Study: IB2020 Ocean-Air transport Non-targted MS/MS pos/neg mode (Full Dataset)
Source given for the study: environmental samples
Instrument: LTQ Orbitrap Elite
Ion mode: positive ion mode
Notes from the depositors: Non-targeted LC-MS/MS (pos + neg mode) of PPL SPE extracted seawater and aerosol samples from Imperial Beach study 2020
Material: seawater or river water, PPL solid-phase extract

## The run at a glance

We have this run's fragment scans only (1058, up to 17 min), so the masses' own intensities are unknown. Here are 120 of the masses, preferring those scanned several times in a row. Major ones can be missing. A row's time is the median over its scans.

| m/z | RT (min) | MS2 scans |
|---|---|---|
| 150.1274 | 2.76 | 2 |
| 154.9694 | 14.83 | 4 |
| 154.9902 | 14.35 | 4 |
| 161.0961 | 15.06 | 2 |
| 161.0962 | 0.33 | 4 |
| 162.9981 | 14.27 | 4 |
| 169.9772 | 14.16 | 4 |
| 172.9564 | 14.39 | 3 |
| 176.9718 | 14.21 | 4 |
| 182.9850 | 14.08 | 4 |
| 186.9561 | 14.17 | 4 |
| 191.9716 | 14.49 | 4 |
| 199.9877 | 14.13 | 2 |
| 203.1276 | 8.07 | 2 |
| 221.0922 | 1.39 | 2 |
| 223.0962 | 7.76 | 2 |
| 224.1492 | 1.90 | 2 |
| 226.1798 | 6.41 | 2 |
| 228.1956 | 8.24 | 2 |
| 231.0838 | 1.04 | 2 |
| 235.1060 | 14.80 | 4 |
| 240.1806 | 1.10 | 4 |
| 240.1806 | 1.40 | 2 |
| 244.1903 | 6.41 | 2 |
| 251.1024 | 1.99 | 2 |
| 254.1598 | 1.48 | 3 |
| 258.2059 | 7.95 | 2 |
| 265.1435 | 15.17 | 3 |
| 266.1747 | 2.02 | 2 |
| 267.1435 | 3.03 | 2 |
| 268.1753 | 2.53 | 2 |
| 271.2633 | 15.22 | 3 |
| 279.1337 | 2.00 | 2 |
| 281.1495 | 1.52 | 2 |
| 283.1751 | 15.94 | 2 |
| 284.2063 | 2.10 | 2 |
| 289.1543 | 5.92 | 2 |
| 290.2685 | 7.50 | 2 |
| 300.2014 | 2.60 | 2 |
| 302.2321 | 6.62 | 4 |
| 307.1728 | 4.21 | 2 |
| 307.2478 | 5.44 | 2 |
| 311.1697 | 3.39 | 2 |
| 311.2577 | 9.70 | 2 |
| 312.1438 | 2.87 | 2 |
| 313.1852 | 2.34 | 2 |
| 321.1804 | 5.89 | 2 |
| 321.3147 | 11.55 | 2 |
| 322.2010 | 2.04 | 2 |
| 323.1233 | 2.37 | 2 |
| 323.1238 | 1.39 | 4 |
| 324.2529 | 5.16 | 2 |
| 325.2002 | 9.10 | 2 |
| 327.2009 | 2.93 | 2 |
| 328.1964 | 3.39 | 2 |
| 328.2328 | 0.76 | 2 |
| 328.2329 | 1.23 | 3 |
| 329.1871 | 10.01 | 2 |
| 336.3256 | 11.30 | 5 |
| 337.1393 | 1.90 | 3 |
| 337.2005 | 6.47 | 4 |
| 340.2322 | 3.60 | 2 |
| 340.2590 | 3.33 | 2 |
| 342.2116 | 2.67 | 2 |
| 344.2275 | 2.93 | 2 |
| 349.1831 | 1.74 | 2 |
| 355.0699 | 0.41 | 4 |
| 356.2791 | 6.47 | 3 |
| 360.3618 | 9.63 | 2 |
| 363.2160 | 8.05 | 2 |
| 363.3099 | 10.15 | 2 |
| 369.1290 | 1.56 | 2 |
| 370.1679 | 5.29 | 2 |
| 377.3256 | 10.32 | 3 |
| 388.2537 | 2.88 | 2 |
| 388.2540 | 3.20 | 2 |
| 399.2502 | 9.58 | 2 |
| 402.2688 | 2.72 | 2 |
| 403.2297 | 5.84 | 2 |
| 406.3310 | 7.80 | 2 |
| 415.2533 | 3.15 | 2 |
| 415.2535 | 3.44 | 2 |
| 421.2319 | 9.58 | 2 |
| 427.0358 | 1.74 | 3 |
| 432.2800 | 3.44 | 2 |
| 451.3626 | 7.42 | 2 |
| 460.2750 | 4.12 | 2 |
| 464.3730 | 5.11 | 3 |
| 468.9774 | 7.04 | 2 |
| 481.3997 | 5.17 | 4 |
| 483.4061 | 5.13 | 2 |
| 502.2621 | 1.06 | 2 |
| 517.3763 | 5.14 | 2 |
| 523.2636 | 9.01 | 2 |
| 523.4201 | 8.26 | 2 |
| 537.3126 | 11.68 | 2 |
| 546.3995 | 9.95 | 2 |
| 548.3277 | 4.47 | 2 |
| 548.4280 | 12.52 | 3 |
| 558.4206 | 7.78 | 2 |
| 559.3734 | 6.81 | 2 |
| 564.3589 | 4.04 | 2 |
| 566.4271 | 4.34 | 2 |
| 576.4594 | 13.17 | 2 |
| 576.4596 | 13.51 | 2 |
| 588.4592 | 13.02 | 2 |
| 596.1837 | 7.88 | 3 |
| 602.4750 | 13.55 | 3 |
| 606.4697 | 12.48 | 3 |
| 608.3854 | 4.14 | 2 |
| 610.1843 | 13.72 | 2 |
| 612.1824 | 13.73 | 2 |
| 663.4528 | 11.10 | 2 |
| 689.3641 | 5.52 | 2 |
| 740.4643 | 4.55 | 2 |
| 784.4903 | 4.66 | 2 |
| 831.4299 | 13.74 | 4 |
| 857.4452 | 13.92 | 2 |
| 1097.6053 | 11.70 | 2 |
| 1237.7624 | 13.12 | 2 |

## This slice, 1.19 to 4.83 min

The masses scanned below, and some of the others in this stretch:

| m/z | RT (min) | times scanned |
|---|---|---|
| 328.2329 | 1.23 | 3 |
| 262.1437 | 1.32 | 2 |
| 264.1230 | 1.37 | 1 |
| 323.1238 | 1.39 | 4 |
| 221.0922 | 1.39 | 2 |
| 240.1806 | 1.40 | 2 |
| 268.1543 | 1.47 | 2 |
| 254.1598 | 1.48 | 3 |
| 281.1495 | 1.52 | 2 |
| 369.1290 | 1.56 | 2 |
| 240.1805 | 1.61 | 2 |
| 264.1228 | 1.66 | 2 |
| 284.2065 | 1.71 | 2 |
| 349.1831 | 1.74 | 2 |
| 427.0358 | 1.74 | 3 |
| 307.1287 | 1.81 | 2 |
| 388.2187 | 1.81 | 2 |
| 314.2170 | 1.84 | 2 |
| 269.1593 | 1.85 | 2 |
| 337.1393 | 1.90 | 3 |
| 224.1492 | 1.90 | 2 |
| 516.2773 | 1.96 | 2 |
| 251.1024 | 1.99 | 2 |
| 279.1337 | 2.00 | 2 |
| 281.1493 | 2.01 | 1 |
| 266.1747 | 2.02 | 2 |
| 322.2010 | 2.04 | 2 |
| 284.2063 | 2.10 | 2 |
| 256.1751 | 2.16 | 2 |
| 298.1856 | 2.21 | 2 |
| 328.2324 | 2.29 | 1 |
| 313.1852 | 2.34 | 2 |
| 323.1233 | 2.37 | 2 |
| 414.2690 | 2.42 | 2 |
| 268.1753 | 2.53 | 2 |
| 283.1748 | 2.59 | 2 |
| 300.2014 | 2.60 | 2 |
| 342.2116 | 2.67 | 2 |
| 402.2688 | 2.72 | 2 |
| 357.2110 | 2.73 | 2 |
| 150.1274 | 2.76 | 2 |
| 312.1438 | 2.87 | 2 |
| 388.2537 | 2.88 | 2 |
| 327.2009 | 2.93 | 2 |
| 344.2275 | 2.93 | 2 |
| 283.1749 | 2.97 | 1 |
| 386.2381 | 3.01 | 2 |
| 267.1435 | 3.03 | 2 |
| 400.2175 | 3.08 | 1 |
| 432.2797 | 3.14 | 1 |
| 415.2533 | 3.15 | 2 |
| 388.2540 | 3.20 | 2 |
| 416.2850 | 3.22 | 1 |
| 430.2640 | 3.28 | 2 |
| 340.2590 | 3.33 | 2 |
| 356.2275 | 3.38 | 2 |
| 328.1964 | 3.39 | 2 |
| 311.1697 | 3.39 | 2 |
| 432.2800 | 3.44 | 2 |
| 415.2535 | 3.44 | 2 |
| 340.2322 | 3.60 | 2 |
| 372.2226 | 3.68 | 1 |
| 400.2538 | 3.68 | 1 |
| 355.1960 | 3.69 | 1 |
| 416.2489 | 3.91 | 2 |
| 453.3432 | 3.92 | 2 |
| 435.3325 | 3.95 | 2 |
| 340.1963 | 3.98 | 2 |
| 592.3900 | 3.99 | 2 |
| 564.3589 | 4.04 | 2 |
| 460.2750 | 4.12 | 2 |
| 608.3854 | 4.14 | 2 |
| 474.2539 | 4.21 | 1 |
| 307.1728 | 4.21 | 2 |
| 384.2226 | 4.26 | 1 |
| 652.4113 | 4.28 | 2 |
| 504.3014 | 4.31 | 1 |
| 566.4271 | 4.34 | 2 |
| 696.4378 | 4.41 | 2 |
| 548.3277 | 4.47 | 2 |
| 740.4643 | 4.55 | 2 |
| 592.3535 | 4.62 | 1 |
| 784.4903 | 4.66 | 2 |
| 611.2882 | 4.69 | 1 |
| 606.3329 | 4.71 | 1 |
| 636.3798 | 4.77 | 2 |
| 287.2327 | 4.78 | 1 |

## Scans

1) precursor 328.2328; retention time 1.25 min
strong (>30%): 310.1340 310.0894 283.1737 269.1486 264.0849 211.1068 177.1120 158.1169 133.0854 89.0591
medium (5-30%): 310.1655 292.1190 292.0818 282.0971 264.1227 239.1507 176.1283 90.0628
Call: Best ion formula, uncertain: C14H34NO7+. This scan alone may not settle the call.

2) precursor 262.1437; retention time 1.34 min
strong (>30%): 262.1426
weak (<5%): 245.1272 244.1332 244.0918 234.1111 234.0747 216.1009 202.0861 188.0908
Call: The ion is C15H20NO3+. This scan alone may not settle the call.

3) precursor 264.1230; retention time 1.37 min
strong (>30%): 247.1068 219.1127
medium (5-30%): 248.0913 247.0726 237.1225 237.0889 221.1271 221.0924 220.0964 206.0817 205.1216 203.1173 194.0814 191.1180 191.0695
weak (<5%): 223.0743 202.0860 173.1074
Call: Likely calcium adduct ion: CaC8H22N3O4+.

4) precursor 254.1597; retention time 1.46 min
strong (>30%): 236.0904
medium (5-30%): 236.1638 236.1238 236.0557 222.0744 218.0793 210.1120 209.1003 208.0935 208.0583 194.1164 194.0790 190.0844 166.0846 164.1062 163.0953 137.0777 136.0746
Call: The ion is C10H24NO6+. This scan alone may not settle the call.

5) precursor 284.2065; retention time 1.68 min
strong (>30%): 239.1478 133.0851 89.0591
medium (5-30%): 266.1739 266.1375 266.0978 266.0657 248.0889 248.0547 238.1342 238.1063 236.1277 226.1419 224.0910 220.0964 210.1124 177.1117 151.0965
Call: C12H30NO6+; most likely C12H26O6 as [M+NH4]+. No structure assigned. Class: Organooxygen compounds.
Chance of each structure for C12H26O6 [M+NH4]+: 0.41 3,6,9,12,15-Pentaoxaheptadecan-1-ol, CCOCCOCCOCCOCCOCCO; 0.59 something else
Annotated peaks: m/z 89.0591 C4H9O2+; m/z 133.0851 C6H13O3+; m/z 151.0965 C6H15O4+ (C6H15NO2 lost); m/z 239.1478 C10H23O6+ (C2H7N lost)

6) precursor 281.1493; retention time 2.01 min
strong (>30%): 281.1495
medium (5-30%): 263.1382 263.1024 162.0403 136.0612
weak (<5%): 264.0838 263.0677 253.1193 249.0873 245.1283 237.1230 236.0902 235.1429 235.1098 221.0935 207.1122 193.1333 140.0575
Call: The ion is C14H21N2O4+. This scan alone may not settle the call.

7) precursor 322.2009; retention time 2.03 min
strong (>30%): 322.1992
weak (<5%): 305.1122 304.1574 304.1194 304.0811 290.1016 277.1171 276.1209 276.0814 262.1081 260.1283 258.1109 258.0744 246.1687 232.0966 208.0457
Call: Best ion formula, uncertain: C18H28NO4+. This scan alone may not settle the call.

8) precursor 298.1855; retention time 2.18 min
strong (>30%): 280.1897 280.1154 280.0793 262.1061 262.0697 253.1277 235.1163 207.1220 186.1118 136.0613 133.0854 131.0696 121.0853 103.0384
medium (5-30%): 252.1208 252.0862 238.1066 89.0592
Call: The ion is C12H28NO7+.

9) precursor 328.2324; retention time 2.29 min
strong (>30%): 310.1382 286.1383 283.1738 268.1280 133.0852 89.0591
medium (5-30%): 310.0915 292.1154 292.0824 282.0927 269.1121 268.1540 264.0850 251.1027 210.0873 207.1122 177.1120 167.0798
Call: Best ion formula, uncertain: C14H34NO7+. This scan alone may not settle the call.

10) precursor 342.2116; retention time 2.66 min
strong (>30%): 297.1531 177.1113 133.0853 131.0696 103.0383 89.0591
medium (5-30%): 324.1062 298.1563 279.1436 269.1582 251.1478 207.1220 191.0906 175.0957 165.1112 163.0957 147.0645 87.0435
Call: Tentatively CCOC(=O)COCCOCCOCCOCCOCCO or a related isomer (C14H28O8, [M+NH4]+).
Chance of each structure for C14H28O8 [M+NH4]+: 0.42 CCOC(=O)COCCOCCOCCOCCOCCO; 0.58 something else
Annotated peaks: m/z 87.0435 C4H7O2+; m/z 89.0591 C4H9O2+; m/z 103.0383 C4H7O3+; m/z 131.0696 C6H11O3+; m/z 133.0853 C6H13O3+; m/z 147.0645 C6H11O4+; m/z 163.0957 C7H15O4+ (C7H17NO4 lost); m/z 165.1112 C7H17O4+ (C7H15NO4 lost); m/z 175.0957 C8H15O4+; m/z 177.1113 C8H17O4+ (C6H15NO4 lost); m/z 207.1220 C9H19O5+ (C5H13NO3 lost); m/z 251.1478 C11H23O6+ (C3H9NO2 lost); m/z 269.1582 C11H25O7+ (C3H7NO lost); m/z 297.1531 C12H25O8+ (C2H7N lost)

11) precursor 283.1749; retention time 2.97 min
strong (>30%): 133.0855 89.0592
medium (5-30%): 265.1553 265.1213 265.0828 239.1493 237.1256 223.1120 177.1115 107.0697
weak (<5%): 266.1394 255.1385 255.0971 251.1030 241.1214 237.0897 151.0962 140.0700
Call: Ranked ion formulas (unconfirmed): C12H27O7+, score 0.60. The first would be C12H26O7 as [M+H]+. If C12H27O7+: peaks explained: 177.1115 C8H17O4+, 133.0855 C6H13O3+, 107.0697 C4H11O3+, 89.0592 C4H9O2+. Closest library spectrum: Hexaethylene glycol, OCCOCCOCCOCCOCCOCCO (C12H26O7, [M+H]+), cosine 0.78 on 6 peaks; too weak to name it.

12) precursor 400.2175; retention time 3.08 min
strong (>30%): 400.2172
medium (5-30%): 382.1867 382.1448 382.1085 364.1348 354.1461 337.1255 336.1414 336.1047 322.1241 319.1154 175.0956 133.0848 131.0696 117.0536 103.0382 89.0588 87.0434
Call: The ion is C16H34NO10+. This scan alone may not settle the call.

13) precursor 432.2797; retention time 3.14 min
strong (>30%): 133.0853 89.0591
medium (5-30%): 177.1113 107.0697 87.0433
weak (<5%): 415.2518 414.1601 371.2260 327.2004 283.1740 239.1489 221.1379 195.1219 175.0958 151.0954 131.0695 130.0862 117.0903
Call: [M+NH4]+ of C18H38O10, probably Nonaethylene glycol, OCCOCCOCCOCCOCCOCCOCCOCCOCCO.
Chance of each structure for C18H38O10 [M+NH4]+: 0.88 Nonaethylene glycol, OCCOCCOCCOCCOCCOCCOCCOCCOCCO; 0.12 something else
Annotated peaks: m/z 87.0433 C4H7O2+; m/z 89.0591 C4H9O2+ (piece *CCOCCO); m/z 107.0697 C4H11O3+ (piece *OCCOCCO); m/z 133.0853 C6H13O3+ (piece *CCOCCOCCO); m/z 177.1113 C8H17O4+ (piece *CCOCCOCCOCCO); m/z 415.2518 C18H39O10+ (NH3 lost)

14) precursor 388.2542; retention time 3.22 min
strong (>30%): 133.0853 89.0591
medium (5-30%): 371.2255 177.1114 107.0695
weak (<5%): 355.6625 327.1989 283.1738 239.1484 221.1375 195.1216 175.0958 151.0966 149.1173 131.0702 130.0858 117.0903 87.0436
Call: [M+NH4]+ of C16H34O9, probably Octaethylene glycol, OCCOCCOCCOCCOCCOCCOCCOCCO. Class: Organooxygen compounds.
Chance of each structure for C16H34O9 [M+NH4]+: 0.90 Octaethylene glycol, OCCOCCOCCOCCOCCOCCOCCOCCO; 0.10 something else
Annotated peaks: m/z 89.0591 C4H9O2+ (piece *CCOCCO); m/z 107.0695 C4H11O3+ (piece *OCCOCCO); m/z 133.0853 C6H13O3+ (piece *CCOCCOCCO); m/z 177.1114 C8H17O4+ (piece *CCOCCOCCOCCO); m/z 327.1989 C14H31O8+ (piece *OCCOCCOCCOCCOCCOCCOCCO); m/z 371.2255 C16H35O9+ (NH3 lost)

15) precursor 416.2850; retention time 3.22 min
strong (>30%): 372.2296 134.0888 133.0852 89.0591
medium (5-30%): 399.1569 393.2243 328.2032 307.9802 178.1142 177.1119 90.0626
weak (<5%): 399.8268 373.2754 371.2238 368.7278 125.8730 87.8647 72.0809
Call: C18H42NO9+; most likely C18H38O9 as [M+NH4]+. No structure assigned. Class: Organooxygen compounds.
Chance of each structure for C18H38O9 [M+NH4]+: 0.48 3,6,9,12,15,18,21,24-octaoxahexacosan-1-ol, CCOCCOCCOCCOCCOCCOCCOCCOCCO; 0.06 OCCOCCOCCOCCCCOCCOCCOCCOCCO; 0.46 something else
Annotated peaks: m/z 89.0591 C4H9O2+; m/z 133.0852 C6H13O3+; m/z 177.1119 C8H17O4+

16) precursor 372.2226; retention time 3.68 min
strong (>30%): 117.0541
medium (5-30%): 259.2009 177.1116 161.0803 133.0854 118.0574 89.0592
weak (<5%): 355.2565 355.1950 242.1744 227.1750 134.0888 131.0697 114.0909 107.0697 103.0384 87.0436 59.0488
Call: [M+NH4]+ of C15H30O9, probably COC(=O)COCCOCCOCCOCCOCCOCCO. Class: Carboxylic acids and derivatives.
Chance of each structure for C15H30O9 [M+NH4]+: 0.73 COC(=O)COCCOCCOCCOCCOCCOCCO; 0.05 O=C(O)CCOCCOCCOCCOCCOCCOCCO; 0.22 something else
Annotated peaks: m/z 89.0592 C4H9O2+ (piece *CCOCCO); m/z 117.0541 C5H9O3+; m/z 133.0854 C6H13O3+ (piece *CCOCCOCCO); m/z 161.0803 C7H13O4+; m/z 177.1116 C8H17O4+ (piece *CCOCCOCCOCCO)

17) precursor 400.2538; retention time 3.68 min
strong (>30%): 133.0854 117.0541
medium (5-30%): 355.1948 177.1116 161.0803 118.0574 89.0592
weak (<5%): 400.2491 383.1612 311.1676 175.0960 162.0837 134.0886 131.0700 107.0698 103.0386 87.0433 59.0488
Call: C17H38NO9+; most likely C17H34O9 as [M+NH4]+. No structure assigned. Class: Carboxylic acids and derivatives.
Chance of each structure for C17H34O9 [M+NH4]+: 0.50 CCOCCOCCOCCOCCOCCOCCOCC(=O)OC; 0.14 CCOC(=O)CCOCCOCCOCCOCCOCCOCCO; 0.36 something else
Annotated peaks: m/z 89.0592 C4H9O2+; m/z 117.0541 C5H9O3+; m/z 133.0854 C6H13O3+; m/z 161.0803 C7H13O4+; m/z 177.1116 C8H17O4+; m/z 355.1948 C15H31O9+ (C2H7N lost); m/z 400.2491 C17H38NO9+ (precursor)

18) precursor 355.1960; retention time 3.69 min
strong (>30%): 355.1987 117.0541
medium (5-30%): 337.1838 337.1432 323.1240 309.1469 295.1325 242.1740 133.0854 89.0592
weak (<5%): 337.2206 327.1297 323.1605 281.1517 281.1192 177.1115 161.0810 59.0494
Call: Comes out with scan 16, and the two masses fit one molecule, C15H30O9, as [M+NH4]+ there and [M+H]+ here. Going by this scan only: Ranked ion formulas (unconfirmed): C15H31O9+, score 0.91. The first would be C15H30O9 as [M+H]+. If C15H31O9+: fragments: 337.1838 C15H29O8+, 161.0810 C7H13O4+, 133.0854 C6H13O3+, 117.0541 C5H9O3+, 89.0592 C4H9O2+, 59.0494 C3H7O+. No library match.

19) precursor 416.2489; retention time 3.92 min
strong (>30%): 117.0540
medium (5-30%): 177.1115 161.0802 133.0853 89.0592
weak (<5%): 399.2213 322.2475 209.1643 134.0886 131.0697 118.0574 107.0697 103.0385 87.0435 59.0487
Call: Tentatively COC(=O)COCCOCCOCCOCCOCCOCCOCCO or a related isomer (C17H34O10, [M+NH4]+). Class: Carboxylic acids and derivatives.
Chance of each structure for C17H34O10 [M+NH4]+: 0.38 COC(=O)COCCOCCOCCOCCOCCOCCOCCO; 0.62 something else
Annotated peaks: m/z 89.0592 C4H9O2+; m/z 117.0540 C5H9O3+; m/z 133.0853 C6H13O3+; m/z 161.0802 C7H13O4+; m/z 177.1115 C8H17O4+

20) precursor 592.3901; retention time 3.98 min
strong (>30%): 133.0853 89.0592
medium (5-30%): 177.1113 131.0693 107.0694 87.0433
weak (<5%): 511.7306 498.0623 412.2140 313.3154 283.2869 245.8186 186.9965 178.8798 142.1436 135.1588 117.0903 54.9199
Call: C26H58NO13+; most likely C26H54O13 as [M+NH4]+. No structure assigned. Class: Organooxygen compounds.
Chance of each structure for C26H54O13 [M+NH4]+: 0.43 CCOCCOCCOCCOCCOCCOCCOCCOCCOCCOCCOCCOCCO; 0.05 OCCOCCOCCOCCOCCOCCCCOCCOCCOCCOCCOCCOCCO; 0.52 something else
Annotated peaks: m/z 87.0433 C4H7O2+; m/z 89.0592 C4H9O2+; m/z 107.0694 C4H11O3+; m/z 131.0693 C6H11O3+; m/z 133.0853 C6H13O3+; m/z 177.1113 C8H17O4+

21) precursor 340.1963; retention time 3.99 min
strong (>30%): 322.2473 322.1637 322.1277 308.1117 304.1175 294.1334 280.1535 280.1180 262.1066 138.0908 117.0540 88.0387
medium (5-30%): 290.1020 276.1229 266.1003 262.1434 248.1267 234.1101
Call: Best ion formula, uncertain: C14H30NO8+. This scan alone may not settle the call.

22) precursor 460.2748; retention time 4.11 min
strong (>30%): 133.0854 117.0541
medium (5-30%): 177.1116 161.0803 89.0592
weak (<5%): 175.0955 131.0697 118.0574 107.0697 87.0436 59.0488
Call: [M+NH4]+ of C19H38O11, probably COC(=O)COCCOCCOCCOCCOCCOCCOCCOCCO. Class: Carboxylic acids and derivatives.
Chance of each structure for C19H38O11 [M+NH4]+: 0.74 COC(=O)COCCOCCOCCOCCOCCOCCOCCOCCO; 0.05 O=C(O)CCOCCOCCOCCOCCOCCOCCOCCOCCO; 0.21 something else
Annotated peaks: m/z 89.0592 C4H9O2+ (piece *CCOCCO); m/z 117.0541 C5H9O3+; m/z 133.0854 C6H13O3+ (piece *CCOCCOCCO); m/z 161.0803 C7H13O4+; m/z 177.1116 C8H17O4+ (piece *CCOCCOCCOCCO)

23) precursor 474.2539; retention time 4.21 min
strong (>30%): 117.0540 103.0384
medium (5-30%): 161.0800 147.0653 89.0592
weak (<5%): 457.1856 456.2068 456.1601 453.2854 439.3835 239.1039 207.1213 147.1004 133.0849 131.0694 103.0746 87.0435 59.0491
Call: [M+NH4]+ of C19H36O12, probably COC(=O)COCCOCCOCCOCCOCCOCCOCCOCC(=O)O. Class: Carboxylic acids and derivatives.
Chance of each structure for C19H36O12 [M+NH4]+: 0.72 COC(=O)COCCOCCOCCOCCOCCOCCOCCOCC(=O)O; 0.28 something else
Annotated peaks: m/z 59.0491 C3H7O+; m/z 89.0592 C4H9O2+; m/z 103.0384 C4H7O3+; m/z 103.0746 C5H11O2+; m/z 117.0540 C5H9O3+ (piece *CCOCC(=O)OC); m/z 133.0849 C6H13O3+; m/z 147.0653 C6H11O4+; m/z 161.0800 C7H13O4+ (piece *CCOCCOCC(=O)OC)

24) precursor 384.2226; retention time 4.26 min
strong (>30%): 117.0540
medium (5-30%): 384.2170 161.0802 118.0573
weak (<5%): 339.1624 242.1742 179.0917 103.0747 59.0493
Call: [M+NH4]+ of C16H30O9; best candidate, uncertain: CCOC(=O)CCOCCOCCOCCOCCOCC(=O)OC. Class: Carboxylic acids and derivatives.
Chance of each structure for C16H30O9 [M+NH4]+: 0.66 CCOC(=O)CCOCCOCCOCCOCCOCC(=O)OC; 0.34 something else
Annotated peaks: m/z 117.0540 C5H9O3+; m/z 161.0802 C7H13O4+; m/z 384.2170 C16H34NO9+ (precursor)

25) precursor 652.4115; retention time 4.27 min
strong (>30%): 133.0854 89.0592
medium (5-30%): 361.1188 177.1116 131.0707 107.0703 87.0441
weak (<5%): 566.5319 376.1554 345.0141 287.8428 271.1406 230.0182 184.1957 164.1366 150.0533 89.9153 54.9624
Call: [M+NH4]+ of C28H58O15, probably HO-PEG14-OH, OCCOCCOCCOCCOCCOCCOCCOCCOCCOCCOCCOCCOCCOCCO. Class: Organooxygen compounds.
Chance of each structure for C28H58O15 [M+NH4]+: 0.84 HO-PEG14-OH, OCCOCCOCCOCCOCCOCCOCCOCCOCCOCCOCCOCCOCCOCCO; 0.16 something else
Annotated peaks: m/z 87.0441 C4H7O2+; m/z 89.0592 C4H9O2+ (piece *CCOCCO); m/z 107.0703 C4H11O3+ (piece *OCCOCCO); m/z 133.0854 C6H13O3+ (piece *CCOCCOCCO); m/z 177.1116 C8H17O4+ (piece *CCOCCOCCOCCO)

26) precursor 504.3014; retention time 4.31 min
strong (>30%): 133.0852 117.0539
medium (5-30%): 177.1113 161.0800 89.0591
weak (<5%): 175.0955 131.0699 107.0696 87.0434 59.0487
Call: [M+NH4]+ of C21H42O12, probably COC(=O)COCCOCCOCCOCCOCCOCCOCCOCCOCCO. Class: Carboxylic acids and derivatives.
Chance of each structure for C21H42O12 [M+NH4]+: 0.79 COC(=O)COCCOCCOCCOCCOCCOCCOCCOCCOCCO; 0.21 something else
Annotated peaks: m/z 89.0591 C4H9O2+ (piece *CCOCCO); m/z 117.0539 C5H9O3+; m/z 133.0852 C6H13O3+ (piece *CCOCCOCCO); m/z 161.0800 C7H13O4+; m/z 177.1113 C8H17O4+ (piece *CCOCCOCCOCCO)

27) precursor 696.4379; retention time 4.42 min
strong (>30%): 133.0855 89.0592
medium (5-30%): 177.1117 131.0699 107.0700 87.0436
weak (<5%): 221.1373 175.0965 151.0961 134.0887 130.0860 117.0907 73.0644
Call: [M+NH4]+ of C30H62O16, probably HO-PEG15-OH, OCCOCCOCCOCCOCCOCCOCCOCCOCCOCCOCCOCCOCCOCCOCCO. Class: Organooxygen compounds.
Chance of each structure for C30H62O16 [M+NH4]+: 0.89 HO-PEG15-OH, OCCOCCOCCOCCOCCOCCOCCOCCOCCOCCOCCOCCOCCOCCOCCO; 0.11 something else
Annotated peaks: m/z 87.0436 C4H7O2+; m/z 89.0592 C4H9O2+ (piece *CCOCCO); m/z 107.0700 C4H11O3+ (piece *OCCOCCO); m/z 131.0699 C6H11O3+; m/z 133.0855 C6H13O3+ (piece *CCOCCOCCO); m/z 177.1117 C8H17O4+ (piece *CCOCCOCCOCCO)

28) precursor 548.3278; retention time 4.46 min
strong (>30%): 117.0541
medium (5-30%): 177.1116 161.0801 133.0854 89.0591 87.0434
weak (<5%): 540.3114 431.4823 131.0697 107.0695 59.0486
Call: [M+NH4]+ of C23H46O13, probably COC(=O)COCCOCCOCCOCCOCCOCCOCCOCCOCCOCCO.
Chance of each structure for C23H46O13 [M+NH4]+: 0.73 COC(=O)COCCOCCOCCOCCOCCOCCOCCOCCOCCOCCO; 0.04 O=C(O)CCOCCOCCOCCOCCOCCOCCOCCOCCOCCOCCO; 0.23 something else
Annotated peaks: m/z 87.0434 C4H7O2+; m/z 89.0591 C4H9O2+ (piece *CCOCCO); m/z 117.0541 C5H9O3+; m/z 133.0854 C6H13O3+ (piece *CCOCCOCCO); m/z 161.0801 C7H13O4+; m/z 177.1116 C8H17O4+ (piece *CCOCCOCCOCCO)

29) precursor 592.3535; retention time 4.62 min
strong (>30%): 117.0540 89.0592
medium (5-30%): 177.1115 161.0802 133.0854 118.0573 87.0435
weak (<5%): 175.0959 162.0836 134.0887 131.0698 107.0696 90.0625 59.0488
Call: [M+NH4]+ of C25H50O14, probably COC(=O)COCCOCCOCCOCCOCCOCCOCCOCCOCCOCCOCCO. Class: Carboxylic acids and derivatives.
Chance of each structure for C25H50O14 [M+NH4]+: 0.73 COC(=O)COCCOCCOCCOCCOCCOCCOCCOCCOCCOCCOCCO; 0.27 something else
Annotated peaks: m/z 59.0488 C3H7O+; m/z 87.0435 C4H7O2+; m/z 89.0592 C4H9O2+ (piece *CCOCCO); m/z 117.0540 C5H9O3+; m/z 133.0854 C6H13O3+ (piece *CCOCCOCCO); m/z 161.0802 C7H13O4+; m/z 177.1115 C8H17O4+ (piece *CCOCCOCCOCCO)

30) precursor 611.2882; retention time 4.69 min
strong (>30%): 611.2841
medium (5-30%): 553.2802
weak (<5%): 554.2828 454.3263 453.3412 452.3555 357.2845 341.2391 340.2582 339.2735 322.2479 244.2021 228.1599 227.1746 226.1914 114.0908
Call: The ion is C25H48NaO15+. Another ion of the same compound would help confirm this.

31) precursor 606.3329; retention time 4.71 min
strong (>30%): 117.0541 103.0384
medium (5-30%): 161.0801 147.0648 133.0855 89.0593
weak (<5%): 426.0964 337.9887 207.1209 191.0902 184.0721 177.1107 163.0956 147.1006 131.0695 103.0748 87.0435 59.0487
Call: [M+NH4]+ of C25H48O15, probably COC(=O)COCCOCCOCCOCCOCCOCCOCCOCCOCCOCCOCC(=O)O. Class: Carboxylic acids and derivatives.
Chance of each structure for C25H48O15 [M+NH4]+: 0.71 COC(=O)COCCOCCOCCOCCOCCOCCOCCOCCOCCOCCOCC(=O)O; 0.29 something else
Annotated peaks: m/z 59.0487 C3H7O+; m/z 87.0435 C4H7O2+; m/z 89.0593 C4H9O2+; m/z 103.0384 C4H7O3+; m/z 117.0541 C5H9O3+ (piece *CCOCC(=O)OC); m/z 133.0855 C6H13O3+; m/z 147.0648 C6H11O4+; m/z 161.0801 C7H13O4+ (piece *CCOCCOCC(=O)OC)

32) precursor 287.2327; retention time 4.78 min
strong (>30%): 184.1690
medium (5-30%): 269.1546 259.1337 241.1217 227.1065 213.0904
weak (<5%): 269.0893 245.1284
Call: Best ion formula, uncertain: C15H31N2O3+. Class: Carboxylic acids and derivatives.
Chance of each structure for C15H30N2O3 [M+H]+: 0.49 carboxymethyl-dimethyl-[3-(octanoylamino)propyl]azanium, CCCCCCCC(=O)NCCC[N+](C)(C)CC(=O)[O-]; 0.51 something else
Annotated peaks: m/z 184.1690 C11H22NO+ (C4H9NO2 lost)

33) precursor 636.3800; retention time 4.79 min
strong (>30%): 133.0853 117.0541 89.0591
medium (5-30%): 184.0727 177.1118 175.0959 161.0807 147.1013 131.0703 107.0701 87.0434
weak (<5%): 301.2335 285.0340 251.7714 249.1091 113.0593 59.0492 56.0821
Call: [M+NH4]+ of C27H54O15, probably COC(=O)COCCOCCOCCOCCOCCOCCOCCOCCOCCOCCOCCOCCO. Class: Carboxylic acids and derivatives.
Chance of each structure for C27H54O15 [M+NH4]+: 0.71 COC(=O)COCCOCCOCCOCCOCCOCCOCCOCCOCCOCCOCCOCCO; 0.06 O=C(O)CCOCCOCCOCCOCCOCCOCCOCCOCCOCCOCCOCCOCCO; 0.23 something else
Annotated peaks: m/z 59.0492 C3H7O+; m/z 87.0434 C4H7O2+; m/z 89.0591 C4H9O2+ (piece *CCOCCO); m/z 107.0701 C4H11O3+; m/z 117.0541 C5H9O3+; m/z 131.0703 C6H11O3+; m/z 133.0853 C6H13O3+ (piece *CCOCCOCCO); m/z 147.1013 C7H15O3+; m/z 161.0807 C7H13O4+; m/z 175.0959 C8H15O4+; m/z 177.1118 C8H17O4+ (piece *CCOCCOCCOCCO)

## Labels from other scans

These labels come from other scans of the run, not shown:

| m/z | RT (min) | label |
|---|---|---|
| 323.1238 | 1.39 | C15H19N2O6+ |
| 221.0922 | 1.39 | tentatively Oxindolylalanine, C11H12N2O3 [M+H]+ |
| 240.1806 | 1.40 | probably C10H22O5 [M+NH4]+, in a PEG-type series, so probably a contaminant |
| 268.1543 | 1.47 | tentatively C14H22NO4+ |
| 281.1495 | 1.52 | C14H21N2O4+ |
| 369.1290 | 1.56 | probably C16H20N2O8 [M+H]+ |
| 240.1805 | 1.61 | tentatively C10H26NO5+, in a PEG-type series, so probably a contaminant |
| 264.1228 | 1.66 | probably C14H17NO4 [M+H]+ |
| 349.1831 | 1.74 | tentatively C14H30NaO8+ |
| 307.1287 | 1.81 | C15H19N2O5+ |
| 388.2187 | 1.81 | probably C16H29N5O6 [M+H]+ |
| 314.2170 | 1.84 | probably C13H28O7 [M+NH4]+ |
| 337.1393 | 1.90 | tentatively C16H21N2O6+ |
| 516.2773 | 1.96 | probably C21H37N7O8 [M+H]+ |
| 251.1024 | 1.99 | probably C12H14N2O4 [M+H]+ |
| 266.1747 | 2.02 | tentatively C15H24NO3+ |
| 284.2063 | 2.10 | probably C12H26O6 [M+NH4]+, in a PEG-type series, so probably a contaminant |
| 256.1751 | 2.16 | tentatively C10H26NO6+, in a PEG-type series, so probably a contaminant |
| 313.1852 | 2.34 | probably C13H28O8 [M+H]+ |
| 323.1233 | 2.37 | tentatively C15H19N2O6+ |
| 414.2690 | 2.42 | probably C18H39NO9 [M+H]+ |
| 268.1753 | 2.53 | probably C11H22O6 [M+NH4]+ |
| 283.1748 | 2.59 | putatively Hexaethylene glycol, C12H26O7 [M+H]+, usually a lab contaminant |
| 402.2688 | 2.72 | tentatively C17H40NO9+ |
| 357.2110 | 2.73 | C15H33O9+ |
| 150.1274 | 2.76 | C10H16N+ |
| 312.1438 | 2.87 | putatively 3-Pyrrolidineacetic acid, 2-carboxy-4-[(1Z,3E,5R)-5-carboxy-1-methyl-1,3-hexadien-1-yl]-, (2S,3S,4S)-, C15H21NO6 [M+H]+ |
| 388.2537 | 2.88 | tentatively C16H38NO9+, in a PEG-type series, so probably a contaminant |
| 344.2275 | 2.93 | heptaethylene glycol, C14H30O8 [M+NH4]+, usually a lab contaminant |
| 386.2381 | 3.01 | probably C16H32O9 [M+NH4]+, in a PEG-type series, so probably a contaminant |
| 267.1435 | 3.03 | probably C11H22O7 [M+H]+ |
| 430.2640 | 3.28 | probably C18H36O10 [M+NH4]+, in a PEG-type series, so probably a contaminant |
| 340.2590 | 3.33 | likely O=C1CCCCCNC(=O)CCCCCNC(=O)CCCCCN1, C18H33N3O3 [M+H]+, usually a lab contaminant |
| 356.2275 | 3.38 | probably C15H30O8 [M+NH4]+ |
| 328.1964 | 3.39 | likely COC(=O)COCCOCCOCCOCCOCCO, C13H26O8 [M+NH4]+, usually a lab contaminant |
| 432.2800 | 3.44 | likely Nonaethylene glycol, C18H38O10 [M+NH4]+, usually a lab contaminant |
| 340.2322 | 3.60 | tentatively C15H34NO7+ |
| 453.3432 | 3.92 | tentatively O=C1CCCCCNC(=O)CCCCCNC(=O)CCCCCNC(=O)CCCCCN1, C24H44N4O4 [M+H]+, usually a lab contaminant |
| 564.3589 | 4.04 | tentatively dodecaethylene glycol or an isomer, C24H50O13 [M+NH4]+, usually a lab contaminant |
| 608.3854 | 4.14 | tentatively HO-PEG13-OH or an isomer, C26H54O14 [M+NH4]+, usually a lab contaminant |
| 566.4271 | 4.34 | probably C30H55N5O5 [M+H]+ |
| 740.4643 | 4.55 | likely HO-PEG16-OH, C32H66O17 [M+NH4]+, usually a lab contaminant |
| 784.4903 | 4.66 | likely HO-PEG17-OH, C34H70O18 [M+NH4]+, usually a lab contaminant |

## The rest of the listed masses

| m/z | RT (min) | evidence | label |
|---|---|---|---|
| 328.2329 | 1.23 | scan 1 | tentatively C14H34NO7+, in a PEG-type series, so probably a contaminant |
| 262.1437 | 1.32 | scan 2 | probably C15H20NO3+ |
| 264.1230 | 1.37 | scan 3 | probably a calcium adduct ion |
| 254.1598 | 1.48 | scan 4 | probably C10H24NO6+ |
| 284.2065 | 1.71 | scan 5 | probably C12H26O6 [M+NH4]+, in a PEG-type series, so probably a contaminant |
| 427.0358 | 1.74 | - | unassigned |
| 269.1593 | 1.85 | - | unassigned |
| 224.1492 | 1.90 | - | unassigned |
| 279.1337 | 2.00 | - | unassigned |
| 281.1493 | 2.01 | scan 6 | probably C14H21N2O4+ |
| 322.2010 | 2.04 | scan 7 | tentatively C18H28NO4+ |
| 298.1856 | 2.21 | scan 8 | probably C12H28NO7+, in a PEG-type series, so probably a contaminant |
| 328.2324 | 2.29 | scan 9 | tentatively C14H34NO7+, in a PEG-type series, so probably a contaminant |
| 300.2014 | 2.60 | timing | probably [M+NH4]+ of the molecule that gives 283.1748 (putatively Hexaethylene glycol), usually a lab contaminant |
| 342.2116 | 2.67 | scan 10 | tentatively CCOC(=O)COCCOCCOCCOCCOCCO or an isomer, C14H28O8 [M+NH4]+, usually a lab contaminant |
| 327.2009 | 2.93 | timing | probably [M+H]+ of the molecule that gives 344.2275 (heptaethylene glycol), usually a lab contaminant |
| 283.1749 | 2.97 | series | probably an ethoxylated polymer, one of a series 44.026 Da apart in neutral mass |
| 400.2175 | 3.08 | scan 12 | probably C16H34NO10+ |
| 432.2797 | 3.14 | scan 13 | likely Nonaethylene glycol, C18H38O10 [M+NH4]+, usually a lab contaminant |
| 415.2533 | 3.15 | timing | probably [M+H]+ of the molecule that gives 432.2797 (likely Nonaethylene glycol), usually a lab contaminant |
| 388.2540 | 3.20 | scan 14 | likely Octaethylene glycol, C16H34O9 [M+NH4]+, usually a lab contaminant |
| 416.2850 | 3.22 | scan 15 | probably C18H38O9 [M+NH4]+, in a PEG-type series, so probably a contaminant |
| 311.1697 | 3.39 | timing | probably [M+H]+ of the molecule that gives 328.1964 (likely COC(=O)COCCOCCOCCOCCOCCO), usually a lab contaminant |
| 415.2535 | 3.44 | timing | probably [M+H]+ of the molecule that gives 432.2800 (likely Nonaethylene glycol), usually a lab contaminant |
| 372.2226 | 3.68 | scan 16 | likely COC(=O)COCCOCCOCCOCCOCCOCCO, C15H30O9 [M+NH4]+, usually a lab contaminant |
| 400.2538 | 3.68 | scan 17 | probably C17H34O9 [M+NH4]+ |
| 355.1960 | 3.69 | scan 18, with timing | probably [M+H]+ of the molecule that gives 372.2226 (likely COC(=O)COCCOCCOCCOCCOCCOCCO), usually a lab contaminant |
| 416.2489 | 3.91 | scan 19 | tentatively COC(=O)COCCOCCOCCOCCOCCOCCOCCO or an isomer, C17H34O10 [M+NH4]+, usually a lab contaminant |
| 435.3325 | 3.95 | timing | probably [M+H-H2O]+ of the molecule that gives 453.3432 (tentatively O=C1CCCCCNC(=O)CCCCCNC(=O)CCCCCNC(=O)CCCCCN1), usually a lab contaminant |
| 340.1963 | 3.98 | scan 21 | tentatively C14H30NO8+ |
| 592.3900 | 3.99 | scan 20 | probably C26H54O13 [M+NH4]+, in a PEG-type series, so probably a contaminant |
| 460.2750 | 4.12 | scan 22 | likely COC(=O)COCCOCCOCCOCCOCCOCCOCCOCCO, C19H38O11 [M+NH4]+, usually a lab contaminant |
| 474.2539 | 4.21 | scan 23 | likely COC(=O)COCCOCCOCCOCCOCCOCCOCCOCC(=O)O, C19H36O12 [M+NH4]+, usually a lab contaminant |
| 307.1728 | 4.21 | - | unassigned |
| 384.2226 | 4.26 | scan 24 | tentatively CCOC(=O)CCOCCOCCOCCOCCOCC(=O)OC, C16H30O9 [M+NH4]+, usually a lab contaminant |
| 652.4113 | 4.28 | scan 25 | likely HO-PEG14-OH, C28H58O15 [M+NH4]+, usually a lab contaminant |
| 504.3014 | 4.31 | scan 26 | likely COC(=O)COCCOCCOCCOCCOCCOCCOCCOCCOCCO, C21H42O12 [M+NH4]+, usually a lab contaminant |
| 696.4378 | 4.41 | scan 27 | likely HO-PEG15-OH, C30H62O16 [M+NH4]+, usually a lab contaminant |
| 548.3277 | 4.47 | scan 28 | likely COC(=O)COCCOCCOCCOCCOCCOCCOCCOCCOCCOCCO, C23H46O13 [M+NH4]+, usually a lab contaminant |
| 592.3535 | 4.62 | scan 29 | likely COC(=O)COCCOCCOCCOCCOCCOCCOCCOCCOCCOCCOCCO, C25H50O14 [M+NH4]+, usually a lab contaminant |
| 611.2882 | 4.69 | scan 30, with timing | probably [M+Na]+ of the molecule that gives 606.3329 (C25H48O15), usually a lab contaminant |
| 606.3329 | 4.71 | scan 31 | likely COC(=O)COCCOCCOCCOCCOCCOCCOCCOCCOCCOCCOCC(=O)O, C25H48O15 [M+NH4]+, usually a lab contaminant |
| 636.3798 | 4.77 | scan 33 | likely COC(=O)COCCOCCOCCOCCOCCOCCOCCOCCOCCOCCOCCOCCO, C27H54O15 [M+NH4]+, usually a lab contaminant |
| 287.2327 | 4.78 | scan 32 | tentatively C15H31N2O3+ |

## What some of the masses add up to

- At 2.59 min, 2 masses probably come from one molecule, putatively Hexaethylene glycol (C12H26O7), usually a lab contaminant: 283.1748 [M+H]+ and 300.2014 [M+NH4]+.
- At 2.93 min, 2 masses probably come from one molecule, heptaethylene glycol (C14H30O8), usually a lab contaminant: 344.2275 [M+NH4]+ and 327.2009 [M+H]+.
- At 3.14 min, 2 masses probably come from one molecule, likely Nonaethylene glycol (C18H38O10), usually a lab contaminant: 432.2797 [M+NH4]+ and 415.2533 [M+H]+.
- At 3.39 min, 2 masses probably come from one molecule, likely COC(=O)COCCOCCOCCOCCOCCO (C13H26O8), usually a lab contaminant: 328.1964 [M+NH4]+ and 311.1697 [M+H]+.
- At 3.44 min, 2 masses probably come from one molecule, likely Nonaethylene glycol (C18H38O10), usually a lab contaminant: 432.2800 [M+NH4]+ and 415.2535 [M+H]+.
- At 3.68 min, 2 masses probably come from one molecule, likely COC(=O)COCCOCCOCCOCCOCCOCCO (C15H30O9), usually a lab contaminant: 372.2226 [M+NH4]+ and 355.1960 [M+H]+.
- At 3.92 min, 2 masses probably come from one molecule, tentatively O=C1CCCCCNC(=O)CCCCCNC(=O)CCCCCNC(=O)CCCCCN1 (C24H44N4O4), usually a lab contaminant: 453.3432 [M+H]+ and 435.3325 [M+H-H2O]+.
- At 4.71 min, 2 masses probably come from one molecule, likely COC(=O)COCCOCCOCCOCCOCCOCCOCCOCCOCCOCCOCC(=O)O (C25H48O15), usually a lab contaminant: 606.3329 [M+NH4]+ and 611.2882 [M+Na]+.